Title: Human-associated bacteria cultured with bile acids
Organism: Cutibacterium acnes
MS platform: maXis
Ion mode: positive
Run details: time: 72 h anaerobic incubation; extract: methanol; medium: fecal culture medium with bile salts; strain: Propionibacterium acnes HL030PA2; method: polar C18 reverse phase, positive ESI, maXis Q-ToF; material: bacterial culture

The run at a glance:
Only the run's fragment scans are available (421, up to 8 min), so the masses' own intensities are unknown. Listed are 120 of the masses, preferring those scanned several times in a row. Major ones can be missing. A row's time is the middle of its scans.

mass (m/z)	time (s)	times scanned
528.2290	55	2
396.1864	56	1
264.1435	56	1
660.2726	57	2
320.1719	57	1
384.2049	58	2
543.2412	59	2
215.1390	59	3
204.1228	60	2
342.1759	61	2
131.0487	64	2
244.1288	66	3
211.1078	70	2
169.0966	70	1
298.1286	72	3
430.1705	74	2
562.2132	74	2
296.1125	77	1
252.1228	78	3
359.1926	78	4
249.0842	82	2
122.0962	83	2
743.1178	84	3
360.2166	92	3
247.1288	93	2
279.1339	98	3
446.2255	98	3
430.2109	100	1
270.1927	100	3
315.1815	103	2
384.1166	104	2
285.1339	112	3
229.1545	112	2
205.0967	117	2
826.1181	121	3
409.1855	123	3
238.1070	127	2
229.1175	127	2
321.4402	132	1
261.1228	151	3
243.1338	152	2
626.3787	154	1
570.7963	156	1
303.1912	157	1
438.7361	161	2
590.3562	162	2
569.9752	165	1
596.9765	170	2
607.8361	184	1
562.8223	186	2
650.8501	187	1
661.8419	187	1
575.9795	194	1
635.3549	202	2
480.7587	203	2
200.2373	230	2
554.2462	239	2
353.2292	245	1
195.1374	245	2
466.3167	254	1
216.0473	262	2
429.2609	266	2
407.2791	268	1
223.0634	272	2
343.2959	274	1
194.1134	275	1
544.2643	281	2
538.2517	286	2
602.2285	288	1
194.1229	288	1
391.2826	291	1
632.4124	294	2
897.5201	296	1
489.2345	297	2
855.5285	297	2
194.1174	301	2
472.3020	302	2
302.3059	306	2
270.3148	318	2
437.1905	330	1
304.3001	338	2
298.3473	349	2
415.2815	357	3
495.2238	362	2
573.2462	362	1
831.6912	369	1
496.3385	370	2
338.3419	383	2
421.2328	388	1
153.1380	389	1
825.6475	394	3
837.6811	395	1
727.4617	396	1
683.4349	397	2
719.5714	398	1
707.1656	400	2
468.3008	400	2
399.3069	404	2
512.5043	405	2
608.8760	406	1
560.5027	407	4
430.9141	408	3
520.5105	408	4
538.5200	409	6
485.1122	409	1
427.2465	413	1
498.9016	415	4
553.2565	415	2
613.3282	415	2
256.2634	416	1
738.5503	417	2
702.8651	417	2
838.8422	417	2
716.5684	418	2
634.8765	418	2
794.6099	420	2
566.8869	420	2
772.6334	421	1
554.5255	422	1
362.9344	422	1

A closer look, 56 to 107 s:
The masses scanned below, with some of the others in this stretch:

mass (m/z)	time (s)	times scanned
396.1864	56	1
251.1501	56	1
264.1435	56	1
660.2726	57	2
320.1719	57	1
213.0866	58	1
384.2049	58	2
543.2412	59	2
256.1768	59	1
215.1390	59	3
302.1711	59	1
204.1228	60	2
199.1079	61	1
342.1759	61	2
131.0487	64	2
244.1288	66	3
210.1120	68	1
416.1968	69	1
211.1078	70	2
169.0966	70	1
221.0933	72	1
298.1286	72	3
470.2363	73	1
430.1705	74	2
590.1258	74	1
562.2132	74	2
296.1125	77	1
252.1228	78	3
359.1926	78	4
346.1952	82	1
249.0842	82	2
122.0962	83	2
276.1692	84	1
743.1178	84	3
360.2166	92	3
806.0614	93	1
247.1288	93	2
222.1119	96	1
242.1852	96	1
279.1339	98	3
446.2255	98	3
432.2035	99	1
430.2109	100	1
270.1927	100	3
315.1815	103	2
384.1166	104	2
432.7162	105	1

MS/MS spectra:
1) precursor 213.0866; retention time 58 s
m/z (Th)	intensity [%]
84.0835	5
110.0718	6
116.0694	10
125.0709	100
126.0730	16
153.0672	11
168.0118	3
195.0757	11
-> Likely formula C9H12N2O4 ([M+H]+, ion C9H13N2O4+). This scan alone may not settle the call.
Fragment ions:
195.0757 C9H11N2O3+ loss of H2O
125.0709 C6H9N2O+ loss of C3H4O3
116.0694 C5H10NO2+ loss of C4H3NO2

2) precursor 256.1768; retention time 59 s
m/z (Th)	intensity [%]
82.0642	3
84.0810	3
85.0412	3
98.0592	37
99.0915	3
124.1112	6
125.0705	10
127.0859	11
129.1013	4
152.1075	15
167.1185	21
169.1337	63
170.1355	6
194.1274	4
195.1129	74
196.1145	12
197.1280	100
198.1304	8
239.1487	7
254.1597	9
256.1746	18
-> Best ion formula, uncertain: C11H22N5O2+. Class: Carboxylic acids and derivatives.
Fragment ions:
256.1746 precursor
239.1487 C11H19N4O2+ loss of NH3
197.1280 C10H17N2O2+ loss of CH5N3
195.1129 C10H15N2O2+ loss of CH7N3
169.1337 C9H17N2O+ loss of C2H5N3O
127.0859 C6H11N2O+
125.0705 C6H9N2O+
124.1112 C8H14N+
98.0592 C5H8NO+
Candidates for C11H21N5O2 [M+H]+, with the chance of each:
CC(C)C1NC(=O)C(CCCNC(=N)N)NC1=O (in silico) (16%)
not listed (84%)

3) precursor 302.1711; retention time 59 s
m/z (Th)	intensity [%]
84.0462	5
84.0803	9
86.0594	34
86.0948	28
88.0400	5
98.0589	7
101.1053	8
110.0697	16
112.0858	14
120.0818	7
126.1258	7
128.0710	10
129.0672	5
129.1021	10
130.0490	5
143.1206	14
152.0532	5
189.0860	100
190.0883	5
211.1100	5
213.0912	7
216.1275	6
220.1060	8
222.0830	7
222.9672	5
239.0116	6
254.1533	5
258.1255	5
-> Best ion formula, uncertain: C13H24N3O5+.
Fragment ions:
189.0860 C7H13N2O4+
130.0490 C5H8NO3+
129.1021 C6H13N2O+
128.0710 C6H10NO2+
112.0858 C5H10N3+
98.0589 C5H8NO+
86.0594 C4H8NO+
84.0803 C5H10N+
Candidates for C13H23N3O5 [M+H]+, with the chance of each:
CC(C)CC(N)C(=O)NCC(=O)N1CC(O)CC1C(=O)O (in silico) (4%)
CCC(C)C(N)C(=O)N1CC(O)CC1C(=O)NCC(=O)O (in silico) (3%)
CC(C)CC(N)C(=O)N1CCC(O)C1C(=O)NCC(=O)O (in silico) (3%)
not listed (90%)

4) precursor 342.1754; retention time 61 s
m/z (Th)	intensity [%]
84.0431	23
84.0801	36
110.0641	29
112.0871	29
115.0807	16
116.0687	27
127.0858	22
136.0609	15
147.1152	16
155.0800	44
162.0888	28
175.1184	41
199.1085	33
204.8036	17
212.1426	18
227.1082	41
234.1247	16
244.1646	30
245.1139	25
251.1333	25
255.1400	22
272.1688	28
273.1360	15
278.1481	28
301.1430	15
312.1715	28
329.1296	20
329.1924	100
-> Low-mass fragments fit 84.0801 C5H10N+.

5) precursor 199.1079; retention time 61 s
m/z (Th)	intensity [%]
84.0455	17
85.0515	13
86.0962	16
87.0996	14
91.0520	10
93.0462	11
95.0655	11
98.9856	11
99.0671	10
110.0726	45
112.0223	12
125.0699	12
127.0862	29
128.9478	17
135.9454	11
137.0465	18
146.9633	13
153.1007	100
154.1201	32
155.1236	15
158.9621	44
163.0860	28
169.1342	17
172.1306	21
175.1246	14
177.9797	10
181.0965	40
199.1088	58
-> Mass differences fit H2O to 181.0965, 2 H2O to 163.0860. Low-mass fragments fit 127.0862 C6H11N2O+, 86.0962 C5H12N+.

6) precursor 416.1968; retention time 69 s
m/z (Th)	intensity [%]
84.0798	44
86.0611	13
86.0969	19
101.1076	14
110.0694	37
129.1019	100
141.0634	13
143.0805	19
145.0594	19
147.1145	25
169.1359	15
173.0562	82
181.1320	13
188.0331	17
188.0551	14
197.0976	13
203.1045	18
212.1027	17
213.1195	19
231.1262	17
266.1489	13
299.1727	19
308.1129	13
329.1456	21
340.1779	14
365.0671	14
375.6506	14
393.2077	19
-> Low-mass fragments fit 143.0805 C6H11N2O2+, 129.1019 C6H13N2O+, 101.1076 C5H13N2+, 86.0969 C5H12N+, 84.0798 C5H10N+.

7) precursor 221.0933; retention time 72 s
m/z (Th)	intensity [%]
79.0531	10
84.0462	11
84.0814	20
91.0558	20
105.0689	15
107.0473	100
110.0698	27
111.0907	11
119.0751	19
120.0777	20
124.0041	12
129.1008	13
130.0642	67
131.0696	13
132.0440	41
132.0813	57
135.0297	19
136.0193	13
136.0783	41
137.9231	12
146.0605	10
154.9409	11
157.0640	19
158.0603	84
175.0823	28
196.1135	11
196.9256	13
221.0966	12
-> Composition C11H13N2O3+; not identified further. This scan alone may not settle the call.

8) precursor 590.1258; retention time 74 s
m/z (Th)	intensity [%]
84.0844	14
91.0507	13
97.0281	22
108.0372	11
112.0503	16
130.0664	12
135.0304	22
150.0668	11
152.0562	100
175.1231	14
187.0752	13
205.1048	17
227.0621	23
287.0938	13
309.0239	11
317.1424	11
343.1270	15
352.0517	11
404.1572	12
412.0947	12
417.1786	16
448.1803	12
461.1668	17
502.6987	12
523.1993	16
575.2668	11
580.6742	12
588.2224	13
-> Best ion formula, uncertain: C19H25N7O13P+.
Fragment ions:
187.0752 C12H11O2+
152.0562 C5H6N5O+
112.0503 C4H6N3O+
97.0281 C5H5O2+
91.0507 C2H7N2O2+
Candidates for C19H24N7O13P [M+H]+, with the chance of each:
N=c1nc(O)c2ncn(C3OC(COP(=O)(O)OC4C(O)C(CO)OC4n4ccc(O)nc4=O)C(O)C3O)c2[nH]1 (23%)
Nc1nc2c(ncn2C2OC(CO)C(OP(=O)(O)OCC3OC(n4ccc(=O)[nH]c4=O)C(O)C3O)C2O)c(=O)[nH]1 (9%)
Nc1nc2c(ncn2C2OC(COP(=O)(O)OC3C(CO)OC(n4ccc(=O)[nH]c4=O)C3O)C(O)C2O)c(=O)[nH]1 (4%)
not listed (64%)

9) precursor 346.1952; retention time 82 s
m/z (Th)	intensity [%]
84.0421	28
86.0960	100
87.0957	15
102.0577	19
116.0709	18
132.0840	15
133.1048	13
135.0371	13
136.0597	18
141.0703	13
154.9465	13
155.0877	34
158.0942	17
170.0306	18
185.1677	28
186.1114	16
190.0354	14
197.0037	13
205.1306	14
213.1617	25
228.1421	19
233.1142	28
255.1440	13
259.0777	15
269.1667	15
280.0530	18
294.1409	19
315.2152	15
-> Best ion formula, uncertain: C15H28N3O6+. This scan alone may not settle the call.

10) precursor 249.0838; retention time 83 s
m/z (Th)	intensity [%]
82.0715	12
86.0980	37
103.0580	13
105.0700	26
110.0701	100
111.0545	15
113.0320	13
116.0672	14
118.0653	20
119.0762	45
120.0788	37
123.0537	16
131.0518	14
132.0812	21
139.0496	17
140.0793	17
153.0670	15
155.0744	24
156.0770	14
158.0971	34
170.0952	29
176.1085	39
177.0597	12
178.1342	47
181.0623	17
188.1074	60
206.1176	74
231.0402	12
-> Best ion formula, uncertain: C10H14N2NaO4+. This scan alone may not settle the call. Some main peaks are unassigned, so the spectrum may be mixed.

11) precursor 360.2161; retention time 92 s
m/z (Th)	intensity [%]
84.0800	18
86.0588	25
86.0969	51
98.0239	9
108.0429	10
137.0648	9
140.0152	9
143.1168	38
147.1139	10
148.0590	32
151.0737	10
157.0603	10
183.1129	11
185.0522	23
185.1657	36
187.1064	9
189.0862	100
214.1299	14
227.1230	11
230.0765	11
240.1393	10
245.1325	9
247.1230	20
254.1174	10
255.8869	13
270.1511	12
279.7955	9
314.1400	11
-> Best ion formula, uncertain: C21H30NO4+. This scan alone may not settle the call. Some main peaks are unassigned, so the spectrum may be mixed.

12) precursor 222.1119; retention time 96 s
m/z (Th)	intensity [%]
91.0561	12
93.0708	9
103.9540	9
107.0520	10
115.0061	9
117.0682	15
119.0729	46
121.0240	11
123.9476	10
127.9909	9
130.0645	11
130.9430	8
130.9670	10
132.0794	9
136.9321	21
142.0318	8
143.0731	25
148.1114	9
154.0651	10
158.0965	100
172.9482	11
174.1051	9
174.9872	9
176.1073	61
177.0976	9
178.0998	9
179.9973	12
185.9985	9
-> Likely formula C12H15NO3 ([M+H]+, ion C12H16NO3+).
Fragment ions:
176.1073 C11H14NO+ loss of CH2O2
158.0965 C11H12N+ loss of CH2O2 + H2O
154.0651 C11H8N+
148.1114 C10H14N+ loss of C2H2O3
143.0731 C10H9N+•
132.0794 C9H10N+ loss of C3H6O3
130.0645 C9H8N+ loss of C3H8O3
119.0729 C8H9N+•

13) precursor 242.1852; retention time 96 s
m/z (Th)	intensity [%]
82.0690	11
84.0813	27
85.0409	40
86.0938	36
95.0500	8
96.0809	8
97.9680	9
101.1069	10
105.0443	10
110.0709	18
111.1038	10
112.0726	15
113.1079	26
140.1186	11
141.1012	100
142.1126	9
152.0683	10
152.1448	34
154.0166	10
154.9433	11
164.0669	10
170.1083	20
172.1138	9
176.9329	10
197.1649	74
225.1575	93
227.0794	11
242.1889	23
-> Best ion formula, uncertain: C12H24N3O2+. This scan alone may not settle the call.

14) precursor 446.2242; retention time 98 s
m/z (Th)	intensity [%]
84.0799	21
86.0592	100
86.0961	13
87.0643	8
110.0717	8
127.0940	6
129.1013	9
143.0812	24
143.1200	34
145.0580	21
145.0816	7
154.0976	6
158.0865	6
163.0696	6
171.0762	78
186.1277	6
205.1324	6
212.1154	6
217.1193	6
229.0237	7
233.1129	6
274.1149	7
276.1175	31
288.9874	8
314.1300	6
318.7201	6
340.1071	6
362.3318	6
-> Likely formula C18H31N5O8 ([M+H]+, ion C18H32N5O8+). This scan alone may not settle the call.
Fragment ions:
314.1300 C8H20N5O8+
276.1175 C10H18N3O6+
233.1129 C9H17N2O5+
205.1324 C12H17N2O+
186.1277 C13H16N+
171.0762 C7H11N2O3+
154.0976 C7H12N3O+
143.0812 C6H11N2O2+
129.1013 C6H13N2O+
110.0717 C5H8N3+
86.0961 C5H12N+
86.0592 C4H8NO+
84.0799 C5H10N+

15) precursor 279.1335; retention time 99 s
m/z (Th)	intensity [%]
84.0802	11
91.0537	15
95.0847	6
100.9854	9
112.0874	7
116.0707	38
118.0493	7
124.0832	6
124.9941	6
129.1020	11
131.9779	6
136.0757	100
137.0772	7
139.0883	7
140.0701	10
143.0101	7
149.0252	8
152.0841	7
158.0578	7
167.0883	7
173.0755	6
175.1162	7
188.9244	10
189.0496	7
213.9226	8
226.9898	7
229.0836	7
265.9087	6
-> Best ion formula, uncertain: C14H19N2O4+. Class: Carboxylic acids and derivatives.
Fragment ions:
140.0701 C7H10NO2+
136.0757 C8H10NO+
129.1020 C6H13N2O+
118.0493 C4H8NO3+
116.0707 C5H10NO2+
95.0847 C7H11+
91.0537 C7H7+
84.0802 C5H10N+

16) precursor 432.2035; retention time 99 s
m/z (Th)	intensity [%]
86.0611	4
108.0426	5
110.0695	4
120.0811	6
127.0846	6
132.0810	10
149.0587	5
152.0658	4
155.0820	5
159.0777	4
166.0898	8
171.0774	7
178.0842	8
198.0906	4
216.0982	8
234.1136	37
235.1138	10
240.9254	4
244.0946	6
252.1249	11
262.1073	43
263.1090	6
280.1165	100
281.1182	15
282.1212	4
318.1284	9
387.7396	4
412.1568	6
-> Low-mass fragments fit 132.0810 C9H10N+, 120.0811 C8H10N+.

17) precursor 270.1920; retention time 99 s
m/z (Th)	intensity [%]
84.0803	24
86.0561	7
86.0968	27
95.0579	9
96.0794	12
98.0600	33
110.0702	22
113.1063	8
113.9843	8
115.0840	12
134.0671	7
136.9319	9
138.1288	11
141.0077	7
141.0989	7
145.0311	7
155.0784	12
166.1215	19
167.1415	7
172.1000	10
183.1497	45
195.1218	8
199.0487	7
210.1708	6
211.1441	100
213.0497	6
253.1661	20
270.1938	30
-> Best ion formula, uncertain: C12H24N5O2+.
Fragment ions:
270.1938 precursor
253.1661 C12H21N4O2+ loss of NH3
211.1441 C11H19N2O2+ loss of CH5N3
210.1708 C10H20N5+ loss of C2H4O2
166.1215 C10H16NO+
113.1063 C6H13N2+
110.0702 C5H8N3+
98.0600 C5H8NO+
86.0968 C5H12N+
84.0803 C5H10N+
Candidates for C12H23N5O2 [M+H]+, with the chance of each:
cyclo(L-Leu-Arg), CC(C)CC1NC(=O)C(CCCNC(=N)N)NC1=O (40%)
CCC(C)C1NC(=O)C(CCCNC(=N)N)NC1=O (in silico) (3%)
not listed (57%)

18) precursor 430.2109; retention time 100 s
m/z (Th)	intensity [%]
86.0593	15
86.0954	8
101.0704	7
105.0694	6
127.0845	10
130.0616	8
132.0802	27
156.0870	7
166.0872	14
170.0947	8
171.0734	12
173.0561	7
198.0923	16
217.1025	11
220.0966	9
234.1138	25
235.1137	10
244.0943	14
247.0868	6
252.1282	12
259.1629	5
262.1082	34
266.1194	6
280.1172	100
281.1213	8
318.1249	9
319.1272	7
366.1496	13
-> Low-mass fragments fit 132.0802 C9H10N+, 105.0694 C8H9+, 101.0704 C4H9N2O+, 86.0954 C5H12N+, 86.0593 C4H8NO+.

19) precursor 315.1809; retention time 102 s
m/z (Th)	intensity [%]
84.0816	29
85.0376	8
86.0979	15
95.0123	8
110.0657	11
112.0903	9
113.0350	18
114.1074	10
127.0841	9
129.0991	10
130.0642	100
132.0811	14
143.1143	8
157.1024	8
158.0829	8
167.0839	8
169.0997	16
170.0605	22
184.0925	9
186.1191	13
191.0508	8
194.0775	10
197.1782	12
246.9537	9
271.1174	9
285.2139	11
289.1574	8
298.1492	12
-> Best ion formula, uncertain: C17H23N4O2+.
Fragment ions:
271.1174 C14H15N4O2+ loss of C3H8
169.0997 C13H13+
132.0811 C9H10N+
130.0642 C9H8N+
113.0350 C4H5N2O2+
95.0123 C5H3O2+

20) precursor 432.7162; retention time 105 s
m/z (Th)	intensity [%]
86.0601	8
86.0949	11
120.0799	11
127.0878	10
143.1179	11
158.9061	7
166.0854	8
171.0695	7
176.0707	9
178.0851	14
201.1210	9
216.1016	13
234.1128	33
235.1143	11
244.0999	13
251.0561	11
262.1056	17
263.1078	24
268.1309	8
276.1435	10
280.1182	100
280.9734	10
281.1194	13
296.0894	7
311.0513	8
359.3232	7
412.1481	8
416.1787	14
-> Low-mass fragments fit 143.1179 C7H15N2O+, 120.0799 C8H10N+, 86.0601 C4H8NO+.

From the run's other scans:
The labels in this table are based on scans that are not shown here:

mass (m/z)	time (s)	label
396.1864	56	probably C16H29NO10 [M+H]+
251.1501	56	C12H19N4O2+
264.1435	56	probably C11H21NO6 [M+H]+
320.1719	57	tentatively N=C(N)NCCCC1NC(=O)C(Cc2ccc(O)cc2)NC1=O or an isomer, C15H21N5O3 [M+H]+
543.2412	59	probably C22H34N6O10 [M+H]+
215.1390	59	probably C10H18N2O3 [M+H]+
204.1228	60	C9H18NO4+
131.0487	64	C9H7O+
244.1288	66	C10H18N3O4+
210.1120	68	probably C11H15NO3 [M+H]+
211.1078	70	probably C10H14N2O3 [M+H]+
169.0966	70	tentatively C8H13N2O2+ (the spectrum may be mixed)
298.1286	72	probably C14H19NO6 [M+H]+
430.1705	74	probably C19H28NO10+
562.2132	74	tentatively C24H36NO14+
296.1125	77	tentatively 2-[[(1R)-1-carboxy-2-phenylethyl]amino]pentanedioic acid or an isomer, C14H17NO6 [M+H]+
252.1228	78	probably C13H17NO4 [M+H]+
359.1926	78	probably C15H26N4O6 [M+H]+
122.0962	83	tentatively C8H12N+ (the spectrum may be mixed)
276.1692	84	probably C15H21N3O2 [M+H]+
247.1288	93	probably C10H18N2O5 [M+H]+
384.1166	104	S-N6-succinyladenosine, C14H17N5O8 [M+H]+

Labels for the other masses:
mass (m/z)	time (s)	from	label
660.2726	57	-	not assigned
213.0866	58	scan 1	probably C9H12N2O4 [M+H]+
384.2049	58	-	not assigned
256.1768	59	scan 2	tentatively C11H22N5O2+
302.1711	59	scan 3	tentatively C13H24N3O5+
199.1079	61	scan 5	not assigned
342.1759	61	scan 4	not assigned
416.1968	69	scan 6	not assigned
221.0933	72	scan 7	probably C11H13N2O3+
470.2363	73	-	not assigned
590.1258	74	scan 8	tentatively C19H25N7O13P+
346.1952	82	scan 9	tentatively C15H28N3O6+
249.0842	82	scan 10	tentatively C10H14N2NaO4+ (the spectrum may be mixed)
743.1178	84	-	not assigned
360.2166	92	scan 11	tentatively C21H30NO4+ (the spectrum may be mixed)
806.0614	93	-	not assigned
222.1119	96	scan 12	probably C12H15NO3 [M+H]+
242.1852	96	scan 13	tentatively C12H24N3O2+
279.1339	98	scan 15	tentatively C14H19N2O4+
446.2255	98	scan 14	probably C18H31N5O8 [M+H]+
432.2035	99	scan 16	not assigned
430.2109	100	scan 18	not assigned
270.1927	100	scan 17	tentatively C12H24N5O2+
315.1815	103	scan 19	tentatively C17H23N4O2+
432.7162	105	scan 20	not assigned